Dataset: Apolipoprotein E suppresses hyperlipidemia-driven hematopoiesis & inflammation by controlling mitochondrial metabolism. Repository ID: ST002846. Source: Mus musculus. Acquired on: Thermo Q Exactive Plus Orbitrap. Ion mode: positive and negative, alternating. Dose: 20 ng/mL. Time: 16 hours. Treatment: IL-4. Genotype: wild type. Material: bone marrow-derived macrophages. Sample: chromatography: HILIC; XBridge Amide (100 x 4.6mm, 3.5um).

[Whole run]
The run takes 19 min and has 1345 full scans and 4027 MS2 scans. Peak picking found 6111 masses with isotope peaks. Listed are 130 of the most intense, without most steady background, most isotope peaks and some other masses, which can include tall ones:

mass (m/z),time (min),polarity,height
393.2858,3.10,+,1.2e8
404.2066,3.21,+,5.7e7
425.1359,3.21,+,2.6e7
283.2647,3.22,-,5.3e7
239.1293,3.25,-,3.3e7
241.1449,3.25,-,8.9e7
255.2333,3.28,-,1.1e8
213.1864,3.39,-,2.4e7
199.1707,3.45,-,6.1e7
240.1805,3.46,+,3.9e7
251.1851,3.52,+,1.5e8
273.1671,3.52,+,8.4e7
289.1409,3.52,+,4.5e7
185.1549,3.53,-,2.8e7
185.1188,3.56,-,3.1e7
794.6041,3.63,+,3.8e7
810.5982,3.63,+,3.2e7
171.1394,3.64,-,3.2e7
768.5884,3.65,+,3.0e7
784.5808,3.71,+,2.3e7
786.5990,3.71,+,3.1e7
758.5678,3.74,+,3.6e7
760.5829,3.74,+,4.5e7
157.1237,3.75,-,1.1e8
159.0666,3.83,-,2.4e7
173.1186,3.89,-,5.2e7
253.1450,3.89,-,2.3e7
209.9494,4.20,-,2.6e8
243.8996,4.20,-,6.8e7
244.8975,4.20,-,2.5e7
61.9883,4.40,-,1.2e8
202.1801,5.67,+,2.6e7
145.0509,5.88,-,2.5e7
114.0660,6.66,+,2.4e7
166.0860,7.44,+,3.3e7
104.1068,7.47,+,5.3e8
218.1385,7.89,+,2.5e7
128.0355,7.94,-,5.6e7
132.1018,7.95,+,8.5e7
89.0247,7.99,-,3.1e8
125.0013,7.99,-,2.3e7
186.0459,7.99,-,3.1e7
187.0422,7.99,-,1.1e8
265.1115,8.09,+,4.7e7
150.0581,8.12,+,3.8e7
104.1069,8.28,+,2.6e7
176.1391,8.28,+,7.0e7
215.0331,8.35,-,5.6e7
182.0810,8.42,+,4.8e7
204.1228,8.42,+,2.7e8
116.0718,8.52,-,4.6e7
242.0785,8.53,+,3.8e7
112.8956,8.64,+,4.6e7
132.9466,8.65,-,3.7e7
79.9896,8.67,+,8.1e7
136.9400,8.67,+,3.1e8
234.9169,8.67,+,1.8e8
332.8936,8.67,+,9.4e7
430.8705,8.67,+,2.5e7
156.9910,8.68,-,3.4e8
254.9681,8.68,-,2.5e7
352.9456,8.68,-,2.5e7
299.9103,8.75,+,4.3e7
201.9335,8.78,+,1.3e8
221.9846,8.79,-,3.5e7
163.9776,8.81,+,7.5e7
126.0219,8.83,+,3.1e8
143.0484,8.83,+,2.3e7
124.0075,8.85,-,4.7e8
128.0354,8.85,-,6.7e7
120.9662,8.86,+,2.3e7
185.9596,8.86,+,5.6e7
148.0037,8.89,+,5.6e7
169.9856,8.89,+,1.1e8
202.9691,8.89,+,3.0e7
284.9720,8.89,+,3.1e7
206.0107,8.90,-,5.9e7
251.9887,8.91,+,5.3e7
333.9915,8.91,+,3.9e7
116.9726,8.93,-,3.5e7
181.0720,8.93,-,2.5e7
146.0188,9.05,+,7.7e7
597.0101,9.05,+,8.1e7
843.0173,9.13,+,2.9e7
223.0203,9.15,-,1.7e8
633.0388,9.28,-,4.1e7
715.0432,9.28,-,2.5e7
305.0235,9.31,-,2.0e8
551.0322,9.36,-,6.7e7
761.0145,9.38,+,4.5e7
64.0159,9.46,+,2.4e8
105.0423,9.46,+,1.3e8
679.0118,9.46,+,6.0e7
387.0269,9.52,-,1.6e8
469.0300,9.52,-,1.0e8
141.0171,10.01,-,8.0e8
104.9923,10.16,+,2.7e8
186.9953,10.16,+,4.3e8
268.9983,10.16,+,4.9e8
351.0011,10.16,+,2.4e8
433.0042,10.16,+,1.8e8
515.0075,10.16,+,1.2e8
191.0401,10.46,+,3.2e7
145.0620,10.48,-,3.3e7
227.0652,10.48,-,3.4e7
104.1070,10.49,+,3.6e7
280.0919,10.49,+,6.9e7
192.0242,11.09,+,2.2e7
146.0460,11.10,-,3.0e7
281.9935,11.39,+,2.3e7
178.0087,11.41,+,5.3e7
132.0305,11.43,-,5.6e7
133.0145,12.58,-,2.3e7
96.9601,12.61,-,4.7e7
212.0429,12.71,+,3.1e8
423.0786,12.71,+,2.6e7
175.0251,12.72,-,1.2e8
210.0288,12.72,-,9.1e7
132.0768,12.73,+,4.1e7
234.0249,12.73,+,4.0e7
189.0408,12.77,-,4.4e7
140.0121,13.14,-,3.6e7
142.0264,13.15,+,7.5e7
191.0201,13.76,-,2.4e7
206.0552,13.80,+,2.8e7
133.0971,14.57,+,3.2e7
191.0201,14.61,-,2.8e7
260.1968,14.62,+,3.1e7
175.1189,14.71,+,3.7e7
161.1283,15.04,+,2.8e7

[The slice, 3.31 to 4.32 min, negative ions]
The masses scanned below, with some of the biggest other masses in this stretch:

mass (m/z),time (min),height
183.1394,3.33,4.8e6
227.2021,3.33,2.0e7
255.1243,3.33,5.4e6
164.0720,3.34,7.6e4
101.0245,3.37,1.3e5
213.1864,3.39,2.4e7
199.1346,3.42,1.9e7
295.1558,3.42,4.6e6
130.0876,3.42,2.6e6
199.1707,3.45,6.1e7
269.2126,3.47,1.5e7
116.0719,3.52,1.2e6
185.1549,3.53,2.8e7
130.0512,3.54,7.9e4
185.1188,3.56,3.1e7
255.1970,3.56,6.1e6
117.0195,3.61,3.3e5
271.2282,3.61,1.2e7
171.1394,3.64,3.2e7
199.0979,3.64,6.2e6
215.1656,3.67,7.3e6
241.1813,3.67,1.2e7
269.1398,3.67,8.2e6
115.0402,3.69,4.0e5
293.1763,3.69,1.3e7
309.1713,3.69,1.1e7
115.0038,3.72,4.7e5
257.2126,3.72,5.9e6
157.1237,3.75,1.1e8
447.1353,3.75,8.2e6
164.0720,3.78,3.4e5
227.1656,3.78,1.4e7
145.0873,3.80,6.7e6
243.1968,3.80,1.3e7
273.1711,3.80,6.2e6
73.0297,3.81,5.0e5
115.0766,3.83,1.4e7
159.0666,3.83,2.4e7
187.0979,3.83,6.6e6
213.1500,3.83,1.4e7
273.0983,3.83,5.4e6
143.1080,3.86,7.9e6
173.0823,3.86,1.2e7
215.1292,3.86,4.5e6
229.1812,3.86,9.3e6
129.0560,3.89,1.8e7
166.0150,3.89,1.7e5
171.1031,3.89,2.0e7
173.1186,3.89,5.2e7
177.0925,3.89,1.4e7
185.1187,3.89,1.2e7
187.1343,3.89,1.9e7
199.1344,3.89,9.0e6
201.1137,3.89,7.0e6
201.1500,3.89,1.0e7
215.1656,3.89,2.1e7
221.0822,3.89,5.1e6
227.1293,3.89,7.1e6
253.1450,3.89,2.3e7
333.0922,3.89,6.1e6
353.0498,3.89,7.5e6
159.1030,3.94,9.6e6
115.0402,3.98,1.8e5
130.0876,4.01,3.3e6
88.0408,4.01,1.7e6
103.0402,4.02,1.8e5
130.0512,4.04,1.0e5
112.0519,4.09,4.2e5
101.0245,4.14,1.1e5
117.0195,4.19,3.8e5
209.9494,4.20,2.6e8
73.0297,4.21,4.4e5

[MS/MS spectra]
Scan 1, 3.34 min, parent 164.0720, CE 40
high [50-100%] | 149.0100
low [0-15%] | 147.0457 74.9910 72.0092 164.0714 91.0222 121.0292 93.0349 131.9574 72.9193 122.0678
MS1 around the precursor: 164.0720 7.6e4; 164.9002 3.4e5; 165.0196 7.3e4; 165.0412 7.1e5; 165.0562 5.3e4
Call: Composition C9H10NO2-; not identified further. A better scan would help confirm this. Some main peaks are unassigned, so the spectrum may be mixed.

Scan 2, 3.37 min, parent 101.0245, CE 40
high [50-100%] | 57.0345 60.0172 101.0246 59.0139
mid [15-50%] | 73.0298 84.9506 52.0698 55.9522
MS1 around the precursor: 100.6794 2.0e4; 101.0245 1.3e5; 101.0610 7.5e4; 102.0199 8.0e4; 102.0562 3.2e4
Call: Tentative composition C4H5O3-. May be an in-source fragment.
Annotated peaks: m/z 57.0345 C3H5O-; m/z 59.0139 C2H3O2-; m/z 73.0298 C3H5O2-; m/z 101.0246 C4H5O3- (precursor)

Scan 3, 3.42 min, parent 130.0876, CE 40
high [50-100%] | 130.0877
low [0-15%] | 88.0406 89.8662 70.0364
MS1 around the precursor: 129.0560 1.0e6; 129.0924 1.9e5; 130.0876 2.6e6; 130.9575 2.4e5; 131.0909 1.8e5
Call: Composition C6H12NO2-; not identified further.
Annotated peaks: m/z 88.0406 C3H6NO2-; m/z 130.0877 C6H12NO2- (precursor)

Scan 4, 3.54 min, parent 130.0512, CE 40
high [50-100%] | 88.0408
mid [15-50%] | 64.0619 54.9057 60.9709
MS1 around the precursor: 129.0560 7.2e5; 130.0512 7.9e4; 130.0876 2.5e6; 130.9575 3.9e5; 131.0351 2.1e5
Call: Composition C5H8NO3-; not identified further.
Annotated peaks: m/z 88.0408 C3H6NO2-

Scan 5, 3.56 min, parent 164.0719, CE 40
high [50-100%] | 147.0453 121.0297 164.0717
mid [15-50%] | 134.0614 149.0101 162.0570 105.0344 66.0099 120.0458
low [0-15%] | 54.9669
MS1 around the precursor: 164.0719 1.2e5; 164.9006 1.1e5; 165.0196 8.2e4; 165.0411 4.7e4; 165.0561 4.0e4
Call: Ion C9H10NO2-, likely [M-H]- of C9H11NO2; structure open.
Annotated peaks: m/z 105.0344 C7H5O-; m/z 120.0458 C7H6NO-; m/z 121.0297 C7H5O2-; m/z 134.0614 C8H8NO-; m/z 147.0453 C9H7O2-; m/z 164.0717 C9H10NO2- (precursor)
Structure candidates for C9H11NO2 [M-H]-, most likely first: N-(2-Hydroxyethyl)benzamide, O=C(NCCO)c1ccccc1 36%; Phenylalanine, NC(Cc1ccccc1)C(=O)O 5%; other 59%

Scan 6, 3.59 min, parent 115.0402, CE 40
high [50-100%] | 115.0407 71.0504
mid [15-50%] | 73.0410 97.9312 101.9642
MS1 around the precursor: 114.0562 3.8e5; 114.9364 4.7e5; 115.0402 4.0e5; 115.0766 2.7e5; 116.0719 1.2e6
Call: Composition C5H7O3-; not identified further.
Annotated peaks: m/z 71.0504 C4H7O-; m/z 115.0407 C5H7O3- (precursor)

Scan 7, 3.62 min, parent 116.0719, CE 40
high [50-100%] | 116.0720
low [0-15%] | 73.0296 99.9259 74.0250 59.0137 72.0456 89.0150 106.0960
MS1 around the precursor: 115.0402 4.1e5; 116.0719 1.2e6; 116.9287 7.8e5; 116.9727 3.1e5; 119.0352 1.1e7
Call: Composition C5H10NO2-; not identified further. Likely class: Carboxylic acids and derivatives.
Annotated peaks: m/z 59.0137 C2H3O2-; m/z 72.0456 C3H6NO-; m/z 73.0296 C3H5O2-; m/z 74.0250 C2H4NO2-; m/z 116.0720 C5H10NO2- (precursor)

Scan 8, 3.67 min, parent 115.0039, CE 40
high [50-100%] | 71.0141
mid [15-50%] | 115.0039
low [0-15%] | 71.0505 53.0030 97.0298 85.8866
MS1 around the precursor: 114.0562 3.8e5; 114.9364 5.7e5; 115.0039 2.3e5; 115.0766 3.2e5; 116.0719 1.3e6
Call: Ion C4H3O4-, likely [M-H]- of C4H4O4; structure open.
Annotated peaks: m/z 71.0141 C3H3O2-; m/z 115.0039 C4H3O4- (precursor)
Structure candidates for C4H4O4 [M-H]-, most likely first: Fumaric acid, O=C(O)C=CC(=O)O 8%; 3-hydroxy-4-oxobut-2-enoic acid, O=CC(O)=CC(=O)O 4%; other 88%

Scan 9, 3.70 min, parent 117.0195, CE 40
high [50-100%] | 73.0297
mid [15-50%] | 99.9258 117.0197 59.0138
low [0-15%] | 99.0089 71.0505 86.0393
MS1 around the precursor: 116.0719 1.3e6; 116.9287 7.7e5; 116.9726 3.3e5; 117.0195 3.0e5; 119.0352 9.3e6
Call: Composition C4H5O4-; not identified further.
Annotated peaks: m/z 59.0138 C2H3O2-; m/z 73.0297 C3H5O2-; m/z 99.0089 C4H3O3-; m/z 117.0197 C4H5O4- (precursor)

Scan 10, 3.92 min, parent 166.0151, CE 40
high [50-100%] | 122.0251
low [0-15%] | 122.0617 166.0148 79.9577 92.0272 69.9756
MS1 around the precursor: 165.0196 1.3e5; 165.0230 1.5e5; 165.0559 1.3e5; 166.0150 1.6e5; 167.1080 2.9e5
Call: Tentatively 4-Nitrobenzoic acid, O=C(O)c1ccc([N+](=O)[O-])cc1 (C7H5NO4, [M-H]-).
Annotated peaks: m/z 122.0251 C6H4NO2-; m/z 166.0148 C7H4NO4- (precursor)
Structure candidates for C7H5NO4 [M-H]-, most likely first: 4-Nitrobenzoic acid, O=C(O)c1ccc([N+](=O)[O-])cc1 51%; 3-Nitrobenzoic acid, O=C(O)c1cccc([N+](=O)[O-])c1 3%; other 46%

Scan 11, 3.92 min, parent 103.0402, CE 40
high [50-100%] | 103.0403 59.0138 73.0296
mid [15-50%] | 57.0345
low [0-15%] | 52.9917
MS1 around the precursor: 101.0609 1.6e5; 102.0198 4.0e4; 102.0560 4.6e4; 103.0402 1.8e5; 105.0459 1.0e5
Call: Composition C4H7O3-; not identified further. Likely class: Organooxygen compounds.
Annotated peaks: m/z 57.0345 C3H5O-; m/z 59.0138 C2H3O2-; m/z 73.0296 C3H5O2-; m/z 103.0403 C4H7O3- (precursor)

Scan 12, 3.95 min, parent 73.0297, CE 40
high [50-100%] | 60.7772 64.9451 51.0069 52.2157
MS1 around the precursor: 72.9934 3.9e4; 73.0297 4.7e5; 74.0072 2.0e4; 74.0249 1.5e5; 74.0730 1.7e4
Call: Composition C3H5O2-; not identified further. May be an in-source fragment. Some main peaks are unassigned, so the spectrum may be mixed.

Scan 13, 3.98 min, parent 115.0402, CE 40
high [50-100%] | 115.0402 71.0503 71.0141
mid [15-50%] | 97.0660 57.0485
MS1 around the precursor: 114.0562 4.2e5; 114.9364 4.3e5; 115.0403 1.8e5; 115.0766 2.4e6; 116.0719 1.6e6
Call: Composition C5H7O3-; not identified further.
Annotated peaks: m/z 71.0141 C3H3O2-; m/z 71.0503 C4H7O-; m/z 115.0402 C5H7O3- (precursor)

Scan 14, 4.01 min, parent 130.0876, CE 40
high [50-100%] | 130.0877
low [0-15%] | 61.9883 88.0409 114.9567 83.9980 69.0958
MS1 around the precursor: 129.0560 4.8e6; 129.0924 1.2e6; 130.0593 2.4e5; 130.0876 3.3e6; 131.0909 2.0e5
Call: Composition C6H12NO2-; not identified further.

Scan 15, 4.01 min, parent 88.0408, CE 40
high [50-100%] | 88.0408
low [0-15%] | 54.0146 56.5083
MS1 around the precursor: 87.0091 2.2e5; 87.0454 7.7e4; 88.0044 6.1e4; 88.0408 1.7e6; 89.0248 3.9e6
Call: Composition C3H6NO2-; not identified further. A better scan would help confirm this.

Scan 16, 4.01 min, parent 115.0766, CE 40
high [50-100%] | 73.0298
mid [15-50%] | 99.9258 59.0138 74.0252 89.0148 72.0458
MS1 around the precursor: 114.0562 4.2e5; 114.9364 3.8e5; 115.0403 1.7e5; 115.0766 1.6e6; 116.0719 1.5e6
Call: Ion C6H11O2-, likely [M-H]- of C6H12O2; structure open.
Annotated peaks: m/z 59.0138 C2H3O2-; m/z 73.0298 C3H5O2-
Structure candidates for C6H12O2 [M-H]-, most likely first: propyl propanoate, CCCOC(=O)CC 30%; Isopropyl propionate, CCC(=O)OC(C)C 6%; other 64%

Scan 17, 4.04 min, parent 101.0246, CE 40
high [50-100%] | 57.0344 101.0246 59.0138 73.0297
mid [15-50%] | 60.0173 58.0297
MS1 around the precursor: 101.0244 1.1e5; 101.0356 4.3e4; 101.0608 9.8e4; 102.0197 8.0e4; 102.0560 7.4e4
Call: Composition C4H5O3-; not identified further.
Annotated peaks: m/z 57.0344 C3H5O-; m/z 59.0138 C2H3O2-; m/z 73.0297 C3H5O2-; m/z 101.0246 C4H5O3- (precursor)

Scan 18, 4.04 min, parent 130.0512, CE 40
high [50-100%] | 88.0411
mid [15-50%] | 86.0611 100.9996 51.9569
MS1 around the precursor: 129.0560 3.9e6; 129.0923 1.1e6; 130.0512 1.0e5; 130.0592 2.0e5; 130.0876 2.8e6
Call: Composition C5H8NO3-; not identified further. Likely class: Carboxylic acids and derivatives.
Annotated peaks: m/z 86.0611 C4H8NO-; m/z 88.0411 C3H6NO2-

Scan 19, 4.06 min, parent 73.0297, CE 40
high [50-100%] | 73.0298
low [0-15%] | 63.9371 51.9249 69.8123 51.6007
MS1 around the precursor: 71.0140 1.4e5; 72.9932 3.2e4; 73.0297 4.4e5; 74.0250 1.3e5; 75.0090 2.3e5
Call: Composition C3H5O2-; not identified further. May be an in-source fragment.

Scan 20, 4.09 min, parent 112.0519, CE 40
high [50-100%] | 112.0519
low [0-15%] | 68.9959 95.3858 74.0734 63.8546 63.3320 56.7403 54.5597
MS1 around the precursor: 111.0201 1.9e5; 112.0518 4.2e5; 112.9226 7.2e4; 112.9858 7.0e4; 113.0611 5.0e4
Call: Tentative composition C4H6N3O-. A better scan would help confirm this.

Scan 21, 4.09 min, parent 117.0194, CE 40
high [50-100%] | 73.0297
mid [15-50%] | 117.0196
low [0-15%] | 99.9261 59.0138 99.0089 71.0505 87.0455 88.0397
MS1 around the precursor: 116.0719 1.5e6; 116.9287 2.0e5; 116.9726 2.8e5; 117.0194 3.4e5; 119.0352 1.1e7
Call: Composition C4H5O4-; not identified further.
Annotated peaks: m/z 59.0138 C2H3O2-; m/z 73.0297 C3H5O2-; m/z 99.0089 C4H3O3-; m/z 117.0196 C4H5O4- (precursor)

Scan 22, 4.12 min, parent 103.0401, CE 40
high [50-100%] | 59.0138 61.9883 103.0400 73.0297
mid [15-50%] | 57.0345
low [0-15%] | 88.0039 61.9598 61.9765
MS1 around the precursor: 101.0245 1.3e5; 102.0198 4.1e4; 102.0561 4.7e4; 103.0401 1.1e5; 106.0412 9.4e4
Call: Composition C4H7O3-; not identified further.
Annotated peaks: m/z 57.0345 C3H5O-; m/z 59.0138 C2H3O2-; m/z 73.0297 C3H5O2-; m/z 103.0400 C4H7O3- (precursor)

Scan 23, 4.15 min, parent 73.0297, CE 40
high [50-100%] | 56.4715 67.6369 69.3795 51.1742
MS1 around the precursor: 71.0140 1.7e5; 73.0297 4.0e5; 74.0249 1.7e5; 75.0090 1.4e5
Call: Tentative composition C3H5O2-. A better scan would help confirm this. Some main peaks are unassigned, so the spectrum may be mixed.

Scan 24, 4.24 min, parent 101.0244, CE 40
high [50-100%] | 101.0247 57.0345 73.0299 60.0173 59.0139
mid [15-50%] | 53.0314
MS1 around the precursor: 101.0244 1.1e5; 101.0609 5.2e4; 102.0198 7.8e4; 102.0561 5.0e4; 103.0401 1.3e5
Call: Composition C4H5O3-; not identified further.
Annotated peaks: m/z 57.0345 C3H5O-; m/z 59.0139 C2H3O2-; m/z 73.0299 C3H5O2-; m/z 101.0247 C4H5O3- (precursor)

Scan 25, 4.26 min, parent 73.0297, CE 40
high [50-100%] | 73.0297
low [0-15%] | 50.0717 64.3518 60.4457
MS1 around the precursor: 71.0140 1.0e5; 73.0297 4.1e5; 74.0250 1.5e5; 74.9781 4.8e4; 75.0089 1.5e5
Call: Tentative composition C3H5O2-. A better scan would help confirm this.

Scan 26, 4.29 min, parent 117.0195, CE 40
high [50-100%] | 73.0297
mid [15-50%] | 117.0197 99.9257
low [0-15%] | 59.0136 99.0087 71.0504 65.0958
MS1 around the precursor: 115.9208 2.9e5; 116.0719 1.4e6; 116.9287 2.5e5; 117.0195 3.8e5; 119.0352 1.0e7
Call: Composition C4H5O4-; not identified further.
Annotated peaks: m/z 59.0136 C2H3O2-; m/z 73.0297 C3H5O2-; m/z 99.0087 C4H3O3-; m/z 117.0197 C4H5O4- (precursor)

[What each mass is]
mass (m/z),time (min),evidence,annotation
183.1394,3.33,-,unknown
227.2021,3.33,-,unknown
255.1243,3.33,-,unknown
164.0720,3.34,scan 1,probably C9H10NO2- (the spectrum may be mixed)
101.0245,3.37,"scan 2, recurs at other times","tentatively C4H5O3- (perhaps background, or a peak's tail)"
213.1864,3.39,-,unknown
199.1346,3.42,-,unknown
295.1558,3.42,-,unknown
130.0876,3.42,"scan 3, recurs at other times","C6H12NO2- (perhaps background, or a peak's tail)"
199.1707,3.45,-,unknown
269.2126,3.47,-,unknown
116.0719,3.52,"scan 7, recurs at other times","C5H10NO2- (perhaps background, or a peak's tail)"
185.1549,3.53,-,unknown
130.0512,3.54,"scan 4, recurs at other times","C5H8NO3- (perhaps background, or a peak's tail)"
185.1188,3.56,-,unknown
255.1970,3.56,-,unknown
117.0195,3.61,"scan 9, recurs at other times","C4H5O4- (perhaps background, or a peak's tail)"
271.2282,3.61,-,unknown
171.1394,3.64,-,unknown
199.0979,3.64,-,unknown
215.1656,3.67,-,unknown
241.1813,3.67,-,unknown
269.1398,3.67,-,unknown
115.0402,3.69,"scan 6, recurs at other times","C5H7O3- (perhaps background, or a peak's tail)"
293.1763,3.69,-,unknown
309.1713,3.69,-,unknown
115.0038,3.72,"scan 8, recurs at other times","probably C4H4O4 [M-H]- (perhaps background, or a peak's tail)"
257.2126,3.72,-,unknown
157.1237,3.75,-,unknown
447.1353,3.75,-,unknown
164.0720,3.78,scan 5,probably C9H11NO2 [M-H]-
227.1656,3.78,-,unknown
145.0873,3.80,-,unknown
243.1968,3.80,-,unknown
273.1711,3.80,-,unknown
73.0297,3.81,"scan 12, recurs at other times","probably C3H5O2- (the spectrum may be mixed) (perhaps background, or a peak's tail)"
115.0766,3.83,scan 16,probably C6H12O2 [M-H]-
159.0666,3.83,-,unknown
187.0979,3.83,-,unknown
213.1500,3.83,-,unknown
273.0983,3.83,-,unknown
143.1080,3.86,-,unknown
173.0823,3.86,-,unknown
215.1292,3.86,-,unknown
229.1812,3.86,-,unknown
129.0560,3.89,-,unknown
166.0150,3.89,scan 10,"tentatively 4-Nitrobenzoic acid, C7H5NO4 [M-H]-"
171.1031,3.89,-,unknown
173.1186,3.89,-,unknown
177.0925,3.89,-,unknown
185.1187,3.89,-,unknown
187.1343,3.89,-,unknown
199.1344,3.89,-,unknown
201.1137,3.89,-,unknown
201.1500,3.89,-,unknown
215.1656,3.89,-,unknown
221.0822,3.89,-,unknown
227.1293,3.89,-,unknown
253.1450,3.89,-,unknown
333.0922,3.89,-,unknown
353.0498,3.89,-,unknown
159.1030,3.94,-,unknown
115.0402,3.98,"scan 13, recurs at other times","C5H7O3- (perhaps background, or a peak's tail)"
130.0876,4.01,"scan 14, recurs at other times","probably C6H12NO2- (perhaps background, or a peak's tail)"
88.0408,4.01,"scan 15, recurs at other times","probably C3H6NO2- (perhaps background, or a peak's tail)"
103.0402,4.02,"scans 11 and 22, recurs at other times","C4H7O3- (perhaps background, or a peak's tail)"
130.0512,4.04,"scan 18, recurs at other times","C5H8NO3- (perhaps background, or a peak's tail)"
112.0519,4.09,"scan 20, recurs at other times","tentatively C4H6N3O- (perhaps background, or a peak's tail)"
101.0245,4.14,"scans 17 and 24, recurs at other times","C4H5O3- (perhaps background, or a peak's tail)"
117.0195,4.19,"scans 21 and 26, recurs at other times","C4H5O4- (perhaps background, or a peak's tail)"
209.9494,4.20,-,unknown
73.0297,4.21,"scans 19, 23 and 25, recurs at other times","probably C3H5O2- (perhaps background, or a peak's tail)"